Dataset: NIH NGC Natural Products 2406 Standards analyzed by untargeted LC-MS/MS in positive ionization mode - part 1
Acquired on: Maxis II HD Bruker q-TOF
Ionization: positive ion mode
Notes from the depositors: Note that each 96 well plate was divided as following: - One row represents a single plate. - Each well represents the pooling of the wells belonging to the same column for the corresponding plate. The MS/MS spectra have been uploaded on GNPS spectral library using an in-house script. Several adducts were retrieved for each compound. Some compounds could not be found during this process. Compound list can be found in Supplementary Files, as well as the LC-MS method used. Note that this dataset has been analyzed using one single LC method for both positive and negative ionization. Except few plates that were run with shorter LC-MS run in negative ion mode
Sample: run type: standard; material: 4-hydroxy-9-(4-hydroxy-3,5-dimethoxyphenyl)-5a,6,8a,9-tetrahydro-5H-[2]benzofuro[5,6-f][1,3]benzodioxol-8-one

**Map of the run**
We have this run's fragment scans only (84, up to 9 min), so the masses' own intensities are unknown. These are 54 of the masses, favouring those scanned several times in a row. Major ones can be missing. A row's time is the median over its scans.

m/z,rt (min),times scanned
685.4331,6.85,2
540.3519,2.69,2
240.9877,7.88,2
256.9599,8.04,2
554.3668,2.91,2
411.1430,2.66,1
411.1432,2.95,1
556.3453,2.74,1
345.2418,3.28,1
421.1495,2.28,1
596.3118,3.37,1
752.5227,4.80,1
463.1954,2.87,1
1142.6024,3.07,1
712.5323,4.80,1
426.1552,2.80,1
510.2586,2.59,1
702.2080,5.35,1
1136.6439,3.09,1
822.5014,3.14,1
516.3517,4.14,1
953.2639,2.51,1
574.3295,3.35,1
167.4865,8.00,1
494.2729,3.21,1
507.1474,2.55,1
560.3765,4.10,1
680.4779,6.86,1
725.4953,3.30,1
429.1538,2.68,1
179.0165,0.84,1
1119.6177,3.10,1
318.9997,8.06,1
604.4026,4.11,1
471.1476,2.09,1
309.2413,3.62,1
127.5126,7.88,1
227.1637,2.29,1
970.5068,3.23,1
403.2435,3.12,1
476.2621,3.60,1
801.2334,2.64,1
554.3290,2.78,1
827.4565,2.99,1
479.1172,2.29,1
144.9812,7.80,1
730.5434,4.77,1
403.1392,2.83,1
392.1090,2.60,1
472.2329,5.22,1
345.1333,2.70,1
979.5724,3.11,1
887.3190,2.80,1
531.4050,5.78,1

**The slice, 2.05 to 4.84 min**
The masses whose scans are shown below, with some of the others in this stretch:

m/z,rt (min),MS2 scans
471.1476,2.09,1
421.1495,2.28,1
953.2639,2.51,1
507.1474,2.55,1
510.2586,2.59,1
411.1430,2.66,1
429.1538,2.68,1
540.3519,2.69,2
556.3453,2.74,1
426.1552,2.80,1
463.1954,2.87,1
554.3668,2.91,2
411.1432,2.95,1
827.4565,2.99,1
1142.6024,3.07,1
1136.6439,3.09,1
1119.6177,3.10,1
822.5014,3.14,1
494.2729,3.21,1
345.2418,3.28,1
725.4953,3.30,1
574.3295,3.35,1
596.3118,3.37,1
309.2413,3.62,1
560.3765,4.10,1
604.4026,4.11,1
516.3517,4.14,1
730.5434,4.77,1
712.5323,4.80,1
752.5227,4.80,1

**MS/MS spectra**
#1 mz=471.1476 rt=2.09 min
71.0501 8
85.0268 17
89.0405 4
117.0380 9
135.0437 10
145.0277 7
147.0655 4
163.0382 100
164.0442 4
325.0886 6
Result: Best ion formula, uncertain: C21H27O12+. A better scan would help confirm this. Confidence 0.57.
Candidates for C21H26O12 [M+H]+, with the chance of each:
- CC1OC(OCC2OC(Oc3ccc4ccc(=O)oc4c3)C(O)C(O)C2O)C(O)C(O)C1O (0.23)
- CC1OC(OC2C(Oc3ccc4ccc(=O)oc4c3)OC(CO)C(O)C2O)C(O)C(O)C1O (0.03)
- something else (0.74)
Assigned peaks:
- 325.0886 C15H17O8+
- 163.0382 C9H7O3+
- 147.0655 C6H11O4+
- 145.0277 C9H5O2+
- 135.0437 C8H7O2+
- 85.0268 C4H5O2+
- 71.0501 C4H7O+

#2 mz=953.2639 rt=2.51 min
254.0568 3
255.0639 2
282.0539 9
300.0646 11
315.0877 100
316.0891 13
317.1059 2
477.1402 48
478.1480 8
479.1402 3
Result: Tentatively linaroside, COc1ccc(-c2cc(=O)c3c(O)c(OC)c(OC4OC(CO)C(O)C(O)C4O)cc3o2)cc1 or a related isomer (C23H24O11, [2M+H]+). Another ion of the same compound would help confirm this. Confidence 0.59.
Assigned peaks:
- 315.0877 C17H15O6+

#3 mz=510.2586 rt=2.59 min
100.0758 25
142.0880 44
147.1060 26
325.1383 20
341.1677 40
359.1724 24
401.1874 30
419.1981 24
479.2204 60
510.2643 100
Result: Best ion formula, uncertain: C28H36N3O6+. Confidence 0.52.
Assigned peaks:
- 510.2643 C28H36N3O6+ precursor
- 479.2204 C27H31N2O6+ (CH5N lost)
- 419.1981 C25H27N2O4+ (C3H9NO2 lost)
- 401.1874 C25H25N2O3+
- 341.1677 C16H25N2O6+
- 325.1383 C15H21N2O6+
- 142.0880 C7H12NO2+
- 100.0758 C5H10NO+

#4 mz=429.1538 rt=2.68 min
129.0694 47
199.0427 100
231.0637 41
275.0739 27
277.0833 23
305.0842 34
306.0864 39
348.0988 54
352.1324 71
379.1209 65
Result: Best ion formula, uncertain: C23H25O8+. Confidence 0.57.
Assigned peaks:
- 379.1209 C22H19O6+
- 277.0833 C18H13O3+
- 275.0739 C11H15O8+
- 231.0637 C13H11O4+
- 199.0427 C5H11O8+
- 129.0694 C10H9+

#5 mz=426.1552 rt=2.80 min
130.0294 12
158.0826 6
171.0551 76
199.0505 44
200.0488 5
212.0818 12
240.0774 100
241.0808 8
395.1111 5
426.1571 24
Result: Likely formula C24H19N5O3 ([M+H]+, ion C24H20N5O3+). Confidence 0.77. Likely class: Diazanaphthalenes.
Candidates for C24H21N5O4 [M+H-H2O]+, with the chance of each:
- Cottoquinazoline F, CC1NC2N(C1=O)c1ccccc1C21CC2C(=O)N(C)C(O1)c1nc3ccccc3c(=O)n12 (0.07)
- Fumiquinazoline, CC1NC2N(C1=O)c1ccccc1C21CC2C(=O)NC(C)(O1)c1nc3ccccc3c(=O)n12 (0.03)
- something else (0.90)
Assigned peaks:
- 426.1571 C24H20N5O3+ precursor
- 395.1111 C23H15N4O3+ (CH5N lost)
- 240.0774 C13H10N3O2+
- 212.0818 C12H10N3O+
- 199.0505 C11H7N2O2+
- 171.0551 C10H7N2O+

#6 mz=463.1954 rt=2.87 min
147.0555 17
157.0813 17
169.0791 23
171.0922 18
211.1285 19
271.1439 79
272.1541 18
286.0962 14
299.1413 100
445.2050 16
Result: Likely formula C25H26N4O5 ([M+H]+, ion C25H27N4O5+). Confidence 0.76.
Candidates for C25H26N4O5 [M+H]+, with the chance of each:
- COC(=O)C(CC1(O)c2ccccc2N2C(=O)C(C)(C)N(C)C21)n1cnc2ccccc2c1=O (in silico) (0.12)
- something else (0.88)
Assigned peaks:
- 286.0962 C18H12N3O+
- 271.1439 C16H19N2O2+
- 171.0922 C11H11N2+
- 147.0555 C8H7N2O+

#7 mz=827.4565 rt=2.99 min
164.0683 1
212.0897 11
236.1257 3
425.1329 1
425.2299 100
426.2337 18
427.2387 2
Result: Best ion formula, uncertain: C44H68NaO13+. Another ion of the same compound would help confirm this. Confidence 0.86.

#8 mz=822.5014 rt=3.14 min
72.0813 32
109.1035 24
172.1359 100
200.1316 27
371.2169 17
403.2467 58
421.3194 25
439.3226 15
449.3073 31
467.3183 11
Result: Best ion formula, uncertain: C44H72NO13+. A better scan would help confirm this. Confidence 0.88.
Assigned peaks:
- 72.0813 C4H10N+

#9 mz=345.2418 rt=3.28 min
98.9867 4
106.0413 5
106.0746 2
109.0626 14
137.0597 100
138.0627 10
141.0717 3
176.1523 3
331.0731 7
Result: Best ion formula, uncertain: C22H33O3+. Confidence 0.81.
Candidates for C22H32O3 [M+H]+, with the chance of each:
- CC(=CCc1c(O)cc(C)cc1O)CCC=C(C)CC(=O)CC(C)C (0.09)
- CC(=CCc1cc(O)c(C)cc1O)CCC=C(C)CC(=O)CC(C)C (0.06)
- CC(=CCc1cc(O)c(C)cc1O)CCCC(C)=CC(=O)CC(C)C (0.03)
- something else (0.82)
Assigned peaks:
- 137.0597 C8H9O2+

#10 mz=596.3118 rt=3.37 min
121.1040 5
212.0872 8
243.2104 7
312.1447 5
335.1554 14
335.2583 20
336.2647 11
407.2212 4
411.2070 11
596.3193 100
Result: Best ion formula, uncertain: C27H47N3NaO10+. Another ion of the same compound would help confirm this. Confidence 0.72.
Assigned peaks:
- 596.3193 C27H47N3NaO10+ precursor
- 411.2070 C18H32N2NaO7+

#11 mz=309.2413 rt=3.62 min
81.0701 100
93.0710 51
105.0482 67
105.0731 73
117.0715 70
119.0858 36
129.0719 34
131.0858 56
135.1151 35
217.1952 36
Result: Best ion formula, uncertain: C19H33O3+. Some main peaks are unassigned, so the spectrum may be mixed.

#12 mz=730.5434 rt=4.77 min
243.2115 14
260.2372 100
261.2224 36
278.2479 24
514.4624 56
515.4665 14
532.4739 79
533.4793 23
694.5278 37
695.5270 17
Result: Likely the lipid HexCer 34:2;O4 (C40H75NO10, [M+H]+). Confidence 0.80.
Assigned peaks:
- 694.5278 C40H72NO8+ (2 H2O lost)
- 532.4739 C34H62NO3+
- 278.2479 C18H32NO+
- 261.2224 C18H29O+
- 260.2372 C18H30N+
- 243.2115 C18H27+

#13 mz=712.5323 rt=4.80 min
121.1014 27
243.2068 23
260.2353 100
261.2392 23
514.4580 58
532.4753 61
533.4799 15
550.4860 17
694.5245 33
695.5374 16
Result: Comes out with scan 12, and together they fit one molecule, C40H75NO10, as [M+H]+ there and [M+H-H2O]+ here. Without that clue: Tentatively the lipid HexCer 34:3;O3 (C40H73NO9, [M+H]+). Confidence 0.65.
Assigned peaks:
- 694.5245 C40H72NO8+ (H2O lost)
- 550.4860 C34H64NO4+
- 532.4753 C34H62NO3+
- 514.4580 C34H60NO2+
- 260.2353 C18H30N+
- 121.1014 C9H13+

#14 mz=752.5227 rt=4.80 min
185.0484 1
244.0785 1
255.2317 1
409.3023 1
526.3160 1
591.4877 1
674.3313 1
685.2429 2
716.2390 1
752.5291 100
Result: Comes out with scan 12, and the two masses fit one molecule, C40H75NO10, as [M+H]+ there and [M+Na]+ here. The ion is then C40H75NNaO10+.
Assigned peaks:
- 752.5291 C40H75NNaO10+ precursor
- 591.4877 C33H67O8+
- 255.2317 C16H31O2+

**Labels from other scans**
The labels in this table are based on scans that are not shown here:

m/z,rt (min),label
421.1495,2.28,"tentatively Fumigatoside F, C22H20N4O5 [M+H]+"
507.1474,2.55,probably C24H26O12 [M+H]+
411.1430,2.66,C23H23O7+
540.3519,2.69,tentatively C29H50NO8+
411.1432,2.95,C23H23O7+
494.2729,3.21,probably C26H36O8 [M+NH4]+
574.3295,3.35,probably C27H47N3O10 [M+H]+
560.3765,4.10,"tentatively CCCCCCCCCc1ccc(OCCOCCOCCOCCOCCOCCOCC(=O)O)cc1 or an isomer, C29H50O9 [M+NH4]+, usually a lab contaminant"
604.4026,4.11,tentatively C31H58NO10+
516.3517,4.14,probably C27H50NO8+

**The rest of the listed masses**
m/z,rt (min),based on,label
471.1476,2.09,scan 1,tentatively C21H27O12+
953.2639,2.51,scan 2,"tentatively linaroside or an isomer, C23H24O11 [2M+H]+"
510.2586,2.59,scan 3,tentatively C28H36N3O6+
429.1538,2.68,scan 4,tentatively C23H25O8+
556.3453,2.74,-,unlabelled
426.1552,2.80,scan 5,probably C24H19N5O3 [M+H]+
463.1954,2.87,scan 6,probably C25H26N4O5 [M+H]+
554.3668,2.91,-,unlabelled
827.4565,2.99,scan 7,tentatively C44H68NaO13+
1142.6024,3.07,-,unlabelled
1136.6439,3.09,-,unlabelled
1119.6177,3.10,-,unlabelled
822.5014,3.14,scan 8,tentatively C44H72NO13+
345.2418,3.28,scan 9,tentatively C22H33O3+
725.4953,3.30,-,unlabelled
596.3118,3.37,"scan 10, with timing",probably [M+Na]+ of the molecule that gives 574.3295 (C27H47N3O10)
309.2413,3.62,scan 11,tentatively C19H33O3+ (the spectrum may be mixed)
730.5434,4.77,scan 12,"likely HexCer 34:2;O4, C40H75NO10 [M+H]+"
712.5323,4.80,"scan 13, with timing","tentatively HexCer 34:3;O3, C40H73NO9 [M+H]+, though it may just be [M+H-H2O]+ of the molecule that gives 730.5434 (likely HexCer 34:2;O4)"
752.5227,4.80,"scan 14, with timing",probably [M+Na]+ of the molecule that gives 730.5434 (likely HexCer 34:2;O4)

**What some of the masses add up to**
- At 3.35 min, 2 masses probably come from one molecule, C27H47N3O10: 574.3295 [M+H]+ and 596.3118 [M+Na]+.
- At 4.77 min, 2 masses probably come from one molecule, likely HexCer 34:2;O4 (C40H75NO10): 730.5434 [M+H]+ and 752.5227 [M+Na]+.